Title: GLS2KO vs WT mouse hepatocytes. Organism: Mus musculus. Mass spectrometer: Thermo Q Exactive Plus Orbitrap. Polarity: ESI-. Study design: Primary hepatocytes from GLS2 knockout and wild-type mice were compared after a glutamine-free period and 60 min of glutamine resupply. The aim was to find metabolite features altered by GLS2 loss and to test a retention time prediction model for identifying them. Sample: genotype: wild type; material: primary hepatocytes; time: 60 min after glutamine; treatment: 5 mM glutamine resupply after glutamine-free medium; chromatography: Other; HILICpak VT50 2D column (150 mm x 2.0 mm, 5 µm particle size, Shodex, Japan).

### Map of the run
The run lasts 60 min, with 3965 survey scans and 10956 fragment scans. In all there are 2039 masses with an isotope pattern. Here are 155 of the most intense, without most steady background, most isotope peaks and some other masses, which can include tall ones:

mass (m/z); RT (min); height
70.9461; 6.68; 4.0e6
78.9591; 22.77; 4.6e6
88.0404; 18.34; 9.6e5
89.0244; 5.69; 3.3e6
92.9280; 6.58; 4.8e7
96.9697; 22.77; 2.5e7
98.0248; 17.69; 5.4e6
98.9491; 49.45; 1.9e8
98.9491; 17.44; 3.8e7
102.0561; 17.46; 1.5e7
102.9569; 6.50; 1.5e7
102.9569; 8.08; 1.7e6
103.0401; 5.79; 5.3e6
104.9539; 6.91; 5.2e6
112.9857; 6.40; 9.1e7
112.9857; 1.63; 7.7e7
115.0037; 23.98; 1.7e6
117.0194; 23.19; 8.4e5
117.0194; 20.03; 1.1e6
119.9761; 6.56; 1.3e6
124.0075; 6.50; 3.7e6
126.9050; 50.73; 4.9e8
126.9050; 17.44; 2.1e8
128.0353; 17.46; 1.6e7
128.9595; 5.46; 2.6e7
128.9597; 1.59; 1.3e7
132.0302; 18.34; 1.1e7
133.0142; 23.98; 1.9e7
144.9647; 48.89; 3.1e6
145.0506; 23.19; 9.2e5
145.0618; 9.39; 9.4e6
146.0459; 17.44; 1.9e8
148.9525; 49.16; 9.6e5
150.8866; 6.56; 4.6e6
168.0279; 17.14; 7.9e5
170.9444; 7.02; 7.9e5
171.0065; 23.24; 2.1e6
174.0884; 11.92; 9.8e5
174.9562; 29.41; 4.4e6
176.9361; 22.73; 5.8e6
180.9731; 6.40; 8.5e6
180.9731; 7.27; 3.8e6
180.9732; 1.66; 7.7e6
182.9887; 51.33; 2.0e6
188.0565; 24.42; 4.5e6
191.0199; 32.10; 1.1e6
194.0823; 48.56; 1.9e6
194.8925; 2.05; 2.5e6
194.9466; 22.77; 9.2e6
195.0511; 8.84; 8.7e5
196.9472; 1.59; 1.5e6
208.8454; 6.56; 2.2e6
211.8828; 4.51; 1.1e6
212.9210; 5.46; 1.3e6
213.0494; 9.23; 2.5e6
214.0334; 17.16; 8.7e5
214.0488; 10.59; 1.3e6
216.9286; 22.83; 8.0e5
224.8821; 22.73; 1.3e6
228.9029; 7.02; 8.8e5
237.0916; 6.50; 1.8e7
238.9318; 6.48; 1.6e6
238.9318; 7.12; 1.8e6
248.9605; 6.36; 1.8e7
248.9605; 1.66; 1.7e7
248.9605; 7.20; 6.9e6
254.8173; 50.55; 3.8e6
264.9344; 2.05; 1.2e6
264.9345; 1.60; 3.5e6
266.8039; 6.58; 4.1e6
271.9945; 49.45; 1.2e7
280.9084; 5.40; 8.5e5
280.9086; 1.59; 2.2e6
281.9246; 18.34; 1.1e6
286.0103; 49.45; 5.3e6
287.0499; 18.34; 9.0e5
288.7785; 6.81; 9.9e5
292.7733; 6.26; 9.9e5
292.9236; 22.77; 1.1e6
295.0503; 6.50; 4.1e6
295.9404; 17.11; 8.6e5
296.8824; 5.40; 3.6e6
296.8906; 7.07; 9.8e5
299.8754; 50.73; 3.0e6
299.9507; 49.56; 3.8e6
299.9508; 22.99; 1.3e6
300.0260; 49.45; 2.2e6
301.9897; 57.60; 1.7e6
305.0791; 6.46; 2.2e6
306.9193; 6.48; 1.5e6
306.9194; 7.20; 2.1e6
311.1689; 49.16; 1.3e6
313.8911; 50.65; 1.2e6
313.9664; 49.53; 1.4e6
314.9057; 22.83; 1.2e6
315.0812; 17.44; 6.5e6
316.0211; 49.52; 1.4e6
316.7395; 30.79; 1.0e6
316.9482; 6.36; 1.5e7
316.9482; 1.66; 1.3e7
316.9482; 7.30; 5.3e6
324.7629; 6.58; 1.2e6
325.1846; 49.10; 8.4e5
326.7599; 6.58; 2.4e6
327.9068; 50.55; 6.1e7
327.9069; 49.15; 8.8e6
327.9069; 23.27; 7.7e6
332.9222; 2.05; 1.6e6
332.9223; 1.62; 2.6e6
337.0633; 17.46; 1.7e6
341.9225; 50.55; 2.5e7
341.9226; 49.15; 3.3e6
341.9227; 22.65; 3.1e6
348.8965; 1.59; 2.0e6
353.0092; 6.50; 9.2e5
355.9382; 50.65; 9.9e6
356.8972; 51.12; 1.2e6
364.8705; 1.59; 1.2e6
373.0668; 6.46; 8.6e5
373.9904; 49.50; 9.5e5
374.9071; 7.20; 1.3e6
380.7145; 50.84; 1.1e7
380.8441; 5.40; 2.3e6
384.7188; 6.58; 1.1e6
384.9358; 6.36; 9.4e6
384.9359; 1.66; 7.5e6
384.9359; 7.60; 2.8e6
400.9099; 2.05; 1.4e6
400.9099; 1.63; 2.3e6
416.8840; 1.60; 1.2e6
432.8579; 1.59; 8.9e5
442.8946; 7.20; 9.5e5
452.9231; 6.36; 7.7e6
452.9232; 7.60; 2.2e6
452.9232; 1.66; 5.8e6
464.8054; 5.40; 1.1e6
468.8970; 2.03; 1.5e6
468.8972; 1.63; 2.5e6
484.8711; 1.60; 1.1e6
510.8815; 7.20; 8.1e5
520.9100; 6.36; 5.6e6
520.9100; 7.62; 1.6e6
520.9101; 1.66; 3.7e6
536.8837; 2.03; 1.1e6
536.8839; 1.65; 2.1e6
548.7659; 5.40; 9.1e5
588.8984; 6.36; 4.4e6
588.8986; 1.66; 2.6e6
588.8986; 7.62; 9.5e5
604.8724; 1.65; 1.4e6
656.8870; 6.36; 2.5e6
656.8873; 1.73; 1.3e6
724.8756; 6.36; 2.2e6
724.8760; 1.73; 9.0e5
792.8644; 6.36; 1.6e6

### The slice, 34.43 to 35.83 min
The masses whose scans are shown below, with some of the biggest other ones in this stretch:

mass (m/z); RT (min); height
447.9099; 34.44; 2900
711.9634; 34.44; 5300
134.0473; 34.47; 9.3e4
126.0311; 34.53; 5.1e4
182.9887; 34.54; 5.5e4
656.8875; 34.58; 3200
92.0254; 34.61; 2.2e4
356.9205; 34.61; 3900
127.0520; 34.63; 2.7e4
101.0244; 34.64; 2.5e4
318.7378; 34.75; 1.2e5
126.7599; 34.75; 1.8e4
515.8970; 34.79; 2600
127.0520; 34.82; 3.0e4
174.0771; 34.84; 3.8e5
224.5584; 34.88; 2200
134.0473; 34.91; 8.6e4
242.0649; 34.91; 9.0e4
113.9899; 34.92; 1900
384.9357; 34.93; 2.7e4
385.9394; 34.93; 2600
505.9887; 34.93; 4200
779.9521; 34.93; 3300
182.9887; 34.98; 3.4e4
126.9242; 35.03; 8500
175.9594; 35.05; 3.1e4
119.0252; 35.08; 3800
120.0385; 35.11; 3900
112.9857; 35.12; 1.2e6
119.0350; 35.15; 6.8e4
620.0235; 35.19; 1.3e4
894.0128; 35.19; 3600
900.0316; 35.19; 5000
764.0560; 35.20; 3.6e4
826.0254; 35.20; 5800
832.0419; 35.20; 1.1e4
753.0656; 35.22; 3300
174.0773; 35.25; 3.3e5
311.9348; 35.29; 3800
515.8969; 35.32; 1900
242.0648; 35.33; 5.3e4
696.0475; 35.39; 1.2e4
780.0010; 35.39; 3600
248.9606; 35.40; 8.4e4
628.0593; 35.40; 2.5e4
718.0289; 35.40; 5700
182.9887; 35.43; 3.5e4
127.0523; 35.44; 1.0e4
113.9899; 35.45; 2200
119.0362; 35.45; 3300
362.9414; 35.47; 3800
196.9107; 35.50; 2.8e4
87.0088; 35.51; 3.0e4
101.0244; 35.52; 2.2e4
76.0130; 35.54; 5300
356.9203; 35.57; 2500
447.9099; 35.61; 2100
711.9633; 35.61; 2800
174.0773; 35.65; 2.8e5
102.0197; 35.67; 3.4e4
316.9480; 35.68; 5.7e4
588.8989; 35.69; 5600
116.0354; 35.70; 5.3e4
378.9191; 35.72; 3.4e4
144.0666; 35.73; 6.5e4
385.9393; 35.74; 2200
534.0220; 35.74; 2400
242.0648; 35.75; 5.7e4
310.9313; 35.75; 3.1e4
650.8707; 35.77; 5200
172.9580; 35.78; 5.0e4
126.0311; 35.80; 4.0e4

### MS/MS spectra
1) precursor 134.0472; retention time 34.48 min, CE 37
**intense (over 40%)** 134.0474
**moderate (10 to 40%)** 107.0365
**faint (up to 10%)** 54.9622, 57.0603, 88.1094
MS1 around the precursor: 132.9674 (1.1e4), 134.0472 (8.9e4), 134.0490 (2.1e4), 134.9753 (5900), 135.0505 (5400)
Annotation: Ion C5H4N5-, likely [M-H]- of C5H5N5; structure open.
Ranked candidates for C5H5N5 [M-H]-: Adenine, Nc1nc[nH]c2ncnc1-2 0.48; 1H-Pyrazolo[3,4-d]pyrimidin-4-amine, Nc1ncnc2[nH]ncc12 0.04; other 0.48
Fragment ions: 107.0365 C4H3N4- (loss of HCN); 134.0474 C5H4N5- precursor

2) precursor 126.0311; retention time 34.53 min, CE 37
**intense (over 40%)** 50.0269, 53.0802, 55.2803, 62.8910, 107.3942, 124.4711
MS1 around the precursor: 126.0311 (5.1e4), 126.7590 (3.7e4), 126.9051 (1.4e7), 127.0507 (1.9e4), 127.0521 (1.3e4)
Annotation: Ion formula probably C4H4N3O2-. Much of the strong signal is not assigned to this ion.

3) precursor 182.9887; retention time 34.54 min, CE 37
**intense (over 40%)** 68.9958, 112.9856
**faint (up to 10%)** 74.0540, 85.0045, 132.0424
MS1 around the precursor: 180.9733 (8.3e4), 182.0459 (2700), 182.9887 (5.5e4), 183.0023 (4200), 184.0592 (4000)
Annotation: Ion formula C3HF6O2-; adduct and structure open.
Fragment ions: 68.9958 CF3-; 112.9856 C2F3O2- (loss of CHF3)

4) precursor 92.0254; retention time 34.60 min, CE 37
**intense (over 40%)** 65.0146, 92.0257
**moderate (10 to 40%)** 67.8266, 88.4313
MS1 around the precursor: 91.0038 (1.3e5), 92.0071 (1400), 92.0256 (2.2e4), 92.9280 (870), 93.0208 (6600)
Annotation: Ion formula C4H2N3-; adduct and structure open. May be an in-source fragment.

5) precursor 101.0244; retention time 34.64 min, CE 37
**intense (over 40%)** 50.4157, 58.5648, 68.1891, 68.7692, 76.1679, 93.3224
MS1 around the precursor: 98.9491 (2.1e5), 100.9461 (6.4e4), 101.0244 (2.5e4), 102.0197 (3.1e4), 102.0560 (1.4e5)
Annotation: Ion formula C4H5O3-; adduct and structure open. Another ion of the same compound would help confirm this. The spectrum may be mixed.

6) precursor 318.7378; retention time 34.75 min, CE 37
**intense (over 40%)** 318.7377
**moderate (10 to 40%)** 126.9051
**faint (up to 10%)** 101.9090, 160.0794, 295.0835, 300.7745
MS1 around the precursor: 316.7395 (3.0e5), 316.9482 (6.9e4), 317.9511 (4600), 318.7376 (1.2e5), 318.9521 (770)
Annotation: Reads as inorganic or metal-containing ion.

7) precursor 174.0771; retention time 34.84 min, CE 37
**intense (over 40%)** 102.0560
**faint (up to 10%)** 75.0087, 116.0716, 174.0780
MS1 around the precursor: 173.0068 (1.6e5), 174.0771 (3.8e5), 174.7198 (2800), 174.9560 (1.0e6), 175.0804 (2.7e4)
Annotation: Ion C7H12NO4-, likely [M-H]- of C7H13NO4; structure open. Likely class: Carboxylic acids and derivatives.
Fragment ions: 75.0087 C2H3O3- (loss of C5H9NO); 102.0560 C4H8NO2- (loss of C3H4O2); 174.0780 C7H12NO4- precursor

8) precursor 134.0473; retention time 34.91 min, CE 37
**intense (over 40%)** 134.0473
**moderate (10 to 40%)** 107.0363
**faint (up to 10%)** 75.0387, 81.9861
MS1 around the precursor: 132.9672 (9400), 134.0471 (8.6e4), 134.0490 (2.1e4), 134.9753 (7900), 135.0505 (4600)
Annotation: Ion C5H4N5-, likely [M-H]- of C5H5N5; structure open.
Ranked candidates for C5H5N5 [M-H]-: Adenine, Nc1nc[nH]c2ncnc1-2 0.48; 1H-Pyrazolo[3,4-d]pyrimidin-4-amine, Nc1ncnc2[nH]ncc12 0.03; other 0.49
Fragment ions: 107.0363 C4H3N4- (loss of HCN); 134.0473 C5H4N5- precursor

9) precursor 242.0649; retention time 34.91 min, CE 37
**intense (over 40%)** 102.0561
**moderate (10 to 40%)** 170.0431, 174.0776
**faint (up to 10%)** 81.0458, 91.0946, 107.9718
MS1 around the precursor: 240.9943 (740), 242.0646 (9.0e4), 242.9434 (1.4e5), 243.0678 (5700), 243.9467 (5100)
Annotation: Ion C8H13NNaO6-, likely [M-H+HCOONa]- of C7H13NO4; structure open. Likely class: Carboxylic acids and derivatives. Another ion of the same compound would help confirm this.
Fragment ions: 102.0561 C4H8NO2-; 170.0431 C5H9NNaO4- (loss of C3H4O2); 174.0776 C7H12NO4- (loss of CHNaO2)

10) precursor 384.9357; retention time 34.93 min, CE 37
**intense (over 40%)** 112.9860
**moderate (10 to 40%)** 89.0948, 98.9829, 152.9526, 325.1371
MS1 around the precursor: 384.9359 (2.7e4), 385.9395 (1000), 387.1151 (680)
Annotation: Reads as inorganic or metal-containing ion.

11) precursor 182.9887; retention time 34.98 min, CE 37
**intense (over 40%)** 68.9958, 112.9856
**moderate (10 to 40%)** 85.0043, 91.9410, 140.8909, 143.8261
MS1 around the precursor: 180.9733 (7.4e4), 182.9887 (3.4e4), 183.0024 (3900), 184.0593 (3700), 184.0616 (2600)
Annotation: Ion formula C3HF6O2-; adduct and structure open.
Fragment ions: 68.9958 CF3-; 112.9856 C2F3O2- (loss of CHF3)

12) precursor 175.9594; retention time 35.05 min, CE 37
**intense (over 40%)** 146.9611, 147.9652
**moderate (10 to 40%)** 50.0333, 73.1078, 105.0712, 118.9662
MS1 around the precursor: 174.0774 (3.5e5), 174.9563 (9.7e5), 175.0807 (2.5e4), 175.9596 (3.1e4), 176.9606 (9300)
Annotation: Neutral losses: CO to 147.9652.

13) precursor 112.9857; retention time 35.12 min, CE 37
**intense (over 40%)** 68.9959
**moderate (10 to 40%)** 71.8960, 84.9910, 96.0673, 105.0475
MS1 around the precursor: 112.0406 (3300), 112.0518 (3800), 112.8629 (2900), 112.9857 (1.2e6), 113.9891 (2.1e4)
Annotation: Ion C2F3O2-, likely [M-H]- of C2HF3O2; structure open. Likely class: Carboxylic acids and derivatives.
Ranked candidates for C2HF3O2 [M-H]-: Trifluoroacetic acid, O=C(O)C(F)(F)F 0.41; 2,2-difluoro-2-hydroxyacetyl fluoride, O=C(F)C(O)(F)F 0.19; other 0.40
Fragment ions: 68.9959 CF3- (loss of CO2); 84.9910 CF3O- (loss of CO)

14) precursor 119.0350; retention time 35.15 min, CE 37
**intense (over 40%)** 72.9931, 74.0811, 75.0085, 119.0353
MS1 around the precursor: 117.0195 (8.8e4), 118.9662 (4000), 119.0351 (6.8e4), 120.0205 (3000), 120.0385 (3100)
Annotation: Ion formula C4H7O4-; adduct and structure open.
Fragment ions: 72.9931 C2HO3- (loss of C2H6O); 75.0085 C2H3O3- (loss of C2H4O); 119.0353 C4H7O4- precursor

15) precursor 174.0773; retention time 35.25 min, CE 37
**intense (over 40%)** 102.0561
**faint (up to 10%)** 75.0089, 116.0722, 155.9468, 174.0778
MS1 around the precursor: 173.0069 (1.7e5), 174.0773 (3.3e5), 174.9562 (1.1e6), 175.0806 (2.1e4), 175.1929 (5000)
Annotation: Ion C7H12NO4-, likely [M-H]- of C7H13NO4; structure open. Likely class: Carboxylic acids and derivatives.
Fragment ions: 75.0089 C2H3O3- (loss of C5H9NO); 102.0561 C4H8NO2- (loss of C3H4O2); 174.0778 C7H12NO4- precursor

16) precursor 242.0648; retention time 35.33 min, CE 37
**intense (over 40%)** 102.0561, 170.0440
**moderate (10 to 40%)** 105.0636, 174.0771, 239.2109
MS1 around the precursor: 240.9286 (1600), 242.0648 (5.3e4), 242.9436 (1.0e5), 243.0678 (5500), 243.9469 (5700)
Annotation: Ion C8H13NNaO6-, likely [M-H+HCOONa]- of C7H13NO4; structure open. Likely class: Carboxylic acids and derivatives. Another ion of the same compound would help confirm this.
Fragment ions: 102.0561 C4H8NO2-; 170.0440 C5H9NNaO4- (loss of C3H4O2); 174.0771 C7H12NO4- (loss of CHNaO2)

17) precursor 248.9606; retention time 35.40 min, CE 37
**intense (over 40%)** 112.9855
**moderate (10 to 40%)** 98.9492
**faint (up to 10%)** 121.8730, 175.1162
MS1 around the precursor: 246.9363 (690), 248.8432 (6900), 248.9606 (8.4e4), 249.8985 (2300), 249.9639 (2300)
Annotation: Reads as inorganic or metal-containing ion.

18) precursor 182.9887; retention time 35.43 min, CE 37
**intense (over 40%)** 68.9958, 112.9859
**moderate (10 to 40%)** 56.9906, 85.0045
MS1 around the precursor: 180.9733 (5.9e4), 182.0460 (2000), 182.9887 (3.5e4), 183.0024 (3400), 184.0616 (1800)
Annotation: Ion formula C3HF6O2-; adduct and structure open.
Fragment ions: 68.9958 CF3-; 112.9859 C2F3O2- (loss of CHF3)

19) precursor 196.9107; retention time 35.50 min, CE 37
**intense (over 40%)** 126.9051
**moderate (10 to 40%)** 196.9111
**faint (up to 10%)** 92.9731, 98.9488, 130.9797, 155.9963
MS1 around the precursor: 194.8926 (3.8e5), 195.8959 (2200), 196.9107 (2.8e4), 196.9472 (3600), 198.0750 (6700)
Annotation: Reads as inorganic or metal-containing ion.

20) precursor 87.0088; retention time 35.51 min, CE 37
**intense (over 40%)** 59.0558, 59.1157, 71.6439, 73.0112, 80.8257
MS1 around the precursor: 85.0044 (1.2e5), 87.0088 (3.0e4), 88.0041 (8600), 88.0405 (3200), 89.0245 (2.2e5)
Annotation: Ion formula probably C3H3O3-. A better scan would help confirm this. Much of the strong signal is not assigned to this ion.

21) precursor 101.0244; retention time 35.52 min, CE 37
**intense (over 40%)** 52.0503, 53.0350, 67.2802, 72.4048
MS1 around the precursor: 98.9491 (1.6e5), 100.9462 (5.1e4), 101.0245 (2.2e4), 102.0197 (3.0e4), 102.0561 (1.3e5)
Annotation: Ion formula C4H5O3-; adduct and structure open. Another ion of the same compound would help confirm this. The spectrum may be mixed.

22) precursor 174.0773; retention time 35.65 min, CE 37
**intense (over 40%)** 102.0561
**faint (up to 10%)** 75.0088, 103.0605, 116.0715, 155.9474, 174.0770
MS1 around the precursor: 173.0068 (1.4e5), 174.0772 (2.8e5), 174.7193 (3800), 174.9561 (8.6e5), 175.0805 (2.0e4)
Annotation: Ion C7H12NO4-, likely [M-H]- of C7H13NO4; structure open. Likely class: Carboxylic acids and derivatives.
Fragment ions: 75.0088 C2H3O3- (loss of C5H9NO); 102.0561 C4H8NO2- (loss of C3H4O2); 174.0770 C7H12NO4- precursor

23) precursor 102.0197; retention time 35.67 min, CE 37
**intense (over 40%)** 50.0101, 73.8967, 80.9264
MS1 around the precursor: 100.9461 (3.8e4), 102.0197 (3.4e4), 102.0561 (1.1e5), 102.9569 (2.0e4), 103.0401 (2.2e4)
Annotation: Ion formula C3H4NO3-; adduct and structure open. Much of the strong signal is not assigned to this ion. The spectrum may be mixed.

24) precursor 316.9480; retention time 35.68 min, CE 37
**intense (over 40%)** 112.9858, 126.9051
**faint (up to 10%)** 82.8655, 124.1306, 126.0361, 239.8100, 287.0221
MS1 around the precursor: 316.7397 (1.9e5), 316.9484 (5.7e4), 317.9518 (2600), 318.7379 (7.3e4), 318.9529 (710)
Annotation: Reads as inorganic or metal-containing ion. The spectrum may be mixed.

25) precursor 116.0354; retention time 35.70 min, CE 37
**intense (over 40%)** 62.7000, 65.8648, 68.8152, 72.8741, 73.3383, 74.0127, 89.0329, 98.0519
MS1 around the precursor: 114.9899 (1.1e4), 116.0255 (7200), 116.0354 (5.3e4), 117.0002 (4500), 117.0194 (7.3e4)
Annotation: Ion formula C4H6NO3-; adduct and structure open. Much of the strong signal is not assigned to this ion.

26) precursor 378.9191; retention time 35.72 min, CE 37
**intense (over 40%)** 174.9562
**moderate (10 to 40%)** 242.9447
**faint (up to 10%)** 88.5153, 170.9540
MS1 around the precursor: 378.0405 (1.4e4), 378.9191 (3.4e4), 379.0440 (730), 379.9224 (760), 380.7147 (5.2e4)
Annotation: Reads as inorganic or metal-containing ion. A better scan would help confirm this.

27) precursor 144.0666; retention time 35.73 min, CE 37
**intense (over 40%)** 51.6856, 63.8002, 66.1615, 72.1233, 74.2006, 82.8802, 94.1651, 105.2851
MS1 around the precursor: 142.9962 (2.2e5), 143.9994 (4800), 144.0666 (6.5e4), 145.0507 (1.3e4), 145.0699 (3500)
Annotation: Ion formula C6H10NO3-; adduct and structure open. A better scan would help confirm this. Much of the strong signal is not assigned to this ion.

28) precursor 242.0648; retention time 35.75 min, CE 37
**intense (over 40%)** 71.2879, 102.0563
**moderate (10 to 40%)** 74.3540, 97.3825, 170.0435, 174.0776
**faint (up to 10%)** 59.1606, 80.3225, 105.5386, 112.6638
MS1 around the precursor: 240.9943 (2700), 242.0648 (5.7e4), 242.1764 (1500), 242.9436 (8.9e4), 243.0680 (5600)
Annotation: Ion C8H13NNaO6-, likely [M-H+HCOONa]- of C7H13NO4; structure open. Likely class: Carboxylic acids and derivatives. Another ion of the same compound would help confirm this.
Fragment ions: 102.0563 C4H8NO2-; 170.0435 C5H9NNaO4- (loss of C3H4O2); 174.0776 C7H12NO4- (loss of CHNaO2)

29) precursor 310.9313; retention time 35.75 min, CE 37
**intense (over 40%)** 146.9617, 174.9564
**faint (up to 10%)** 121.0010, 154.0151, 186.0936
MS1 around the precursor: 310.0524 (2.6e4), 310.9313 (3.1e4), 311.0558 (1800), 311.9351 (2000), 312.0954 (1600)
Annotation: Reads as inorganic or metal-containing ion.

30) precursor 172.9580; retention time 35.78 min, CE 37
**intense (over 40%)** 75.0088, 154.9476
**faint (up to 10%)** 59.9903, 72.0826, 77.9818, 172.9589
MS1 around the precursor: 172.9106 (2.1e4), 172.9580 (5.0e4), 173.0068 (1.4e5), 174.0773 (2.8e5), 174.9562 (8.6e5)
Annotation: Neutral losses: H2O to 154.9476. The spectrum may be mixed.

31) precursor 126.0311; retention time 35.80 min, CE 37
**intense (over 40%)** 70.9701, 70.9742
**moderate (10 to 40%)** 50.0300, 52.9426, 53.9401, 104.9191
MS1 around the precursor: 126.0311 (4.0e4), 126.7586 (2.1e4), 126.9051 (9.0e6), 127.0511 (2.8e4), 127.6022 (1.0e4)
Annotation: Ion formula probably C4H4N3O2-. Much of the strong signal is not assigned to this ion.

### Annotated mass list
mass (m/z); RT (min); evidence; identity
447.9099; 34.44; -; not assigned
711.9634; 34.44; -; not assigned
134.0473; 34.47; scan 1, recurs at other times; probably C5H5N5 [M-H]- (perhaps background, or a peak's tail)
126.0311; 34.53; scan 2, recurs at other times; tentatively C4H4N3O2- (the spectrum may be mixed) (perhaps background, or a peak's tail)
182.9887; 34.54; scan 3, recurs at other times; C3HF6O2- (perhaps background, or a peak's tail)
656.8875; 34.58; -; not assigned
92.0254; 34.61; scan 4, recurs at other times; probably C4H2N3- (perhaps background, or a peak's tail)
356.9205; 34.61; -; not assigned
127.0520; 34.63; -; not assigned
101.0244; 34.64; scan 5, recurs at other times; probably C4H5O3- (the spectrum may be mixed) (perhaps background, or a peak's tail)
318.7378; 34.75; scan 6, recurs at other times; probably an inorganic or metal-containing ion (perhaps background, or a peak's tail)
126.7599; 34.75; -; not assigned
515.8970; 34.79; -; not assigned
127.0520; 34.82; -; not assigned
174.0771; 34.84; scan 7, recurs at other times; probably C7H13NO4 [M-H]- (perhaps background, or a peak's tail)
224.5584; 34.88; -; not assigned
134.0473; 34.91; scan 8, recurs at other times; probably C5H5N5 [M-H]- (perhaps background, or a peak's tail)
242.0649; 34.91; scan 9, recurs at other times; probably C7H13NO4 [M-H+HCOONa]- (perhaps background, or a peak's tail)
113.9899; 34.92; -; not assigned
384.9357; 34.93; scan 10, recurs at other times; probably an inorganic or metal-containing ion (perhaps background, or a peak's tail)
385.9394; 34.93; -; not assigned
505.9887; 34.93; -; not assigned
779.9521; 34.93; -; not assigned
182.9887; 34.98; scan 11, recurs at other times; C3HF6O2- (perhaps background, or a peak's tail)
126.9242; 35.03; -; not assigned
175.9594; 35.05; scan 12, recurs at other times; not assigned (perhaps background, or a peak's tail)
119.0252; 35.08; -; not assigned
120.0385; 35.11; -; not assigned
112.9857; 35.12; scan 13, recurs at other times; probably C2HF3O2 [M-H]- (perhaps background, or a peak's tail)
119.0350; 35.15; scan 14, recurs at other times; C4H7O4- (perhaps background, or a peak's tail)
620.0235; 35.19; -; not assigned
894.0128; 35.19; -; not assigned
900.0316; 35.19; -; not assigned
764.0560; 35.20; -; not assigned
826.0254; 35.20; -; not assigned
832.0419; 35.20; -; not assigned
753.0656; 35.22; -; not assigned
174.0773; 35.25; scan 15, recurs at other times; probably C7H13NO4 [M-H]- (perhaps background, or a peak's tail)
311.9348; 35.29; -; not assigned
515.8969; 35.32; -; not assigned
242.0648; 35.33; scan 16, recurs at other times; probably C7H13NO4 [M-H+HCOONa]- (perhaps background, or a peak's tail)
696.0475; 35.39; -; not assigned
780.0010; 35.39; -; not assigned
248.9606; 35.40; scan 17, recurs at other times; probably an inorganic or metal-containing ion (perhaps background, or a peak's tail)
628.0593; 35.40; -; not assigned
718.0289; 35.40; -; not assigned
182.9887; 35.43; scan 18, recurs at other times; C3HF6O2- (perhaps background, or a peak's tail)
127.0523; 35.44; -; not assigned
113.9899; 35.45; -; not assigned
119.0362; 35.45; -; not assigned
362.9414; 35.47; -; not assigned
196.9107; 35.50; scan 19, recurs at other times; probably an inorganic or metal-containing ion (perhaps background, or a peak's tail)
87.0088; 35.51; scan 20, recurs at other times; tentatively C3H3O3- (the spectrum may be mixed) (perhaps background, or a peak's tail)
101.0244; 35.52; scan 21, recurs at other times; probably C4H5O3- (the spectrum may be mixed) (perhaps background, or a peak's tail)
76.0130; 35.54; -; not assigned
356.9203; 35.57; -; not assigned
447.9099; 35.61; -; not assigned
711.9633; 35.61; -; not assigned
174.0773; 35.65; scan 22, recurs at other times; probably C7H13NO4 [M-H]- (perhaps background, or a peak's tail)
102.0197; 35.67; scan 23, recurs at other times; probably C3H4NO3- (the spectrum may be mixed) (perhaps background, or a peak's tail)
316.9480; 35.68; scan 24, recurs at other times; probably an inorganic or metal-containing ion (perhaps background, or a peak's tail)
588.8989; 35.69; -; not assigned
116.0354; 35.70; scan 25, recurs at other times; probably C4H6NO3- (the spectrum may be mixed) (perhaps background, or a peak's tail)
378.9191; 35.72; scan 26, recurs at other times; probably an inorganic or metal-containing ion (perhaps background, or a peak's tail)
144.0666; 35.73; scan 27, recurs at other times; probably C6H10NO3- (the spectrum may be mixed) (perhaps background, or a peak's tail)
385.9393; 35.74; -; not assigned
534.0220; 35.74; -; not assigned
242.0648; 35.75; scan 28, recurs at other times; probably C7H13NO4 [M-H+HCOONa]- (perhaps background, or a peak's tail)
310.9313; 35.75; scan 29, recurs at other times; probably an inorganic or metal-containing ion (perhaps background, or a peak's tail)
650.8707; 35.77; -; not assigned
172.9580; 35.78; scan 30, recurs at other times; not assigned (perhaps background, or a peak's tail)
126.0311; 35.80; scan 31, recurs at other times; tentatively C4H4N3O2- (the spectrum may be mixed) (perhaps background, or a peak's tail)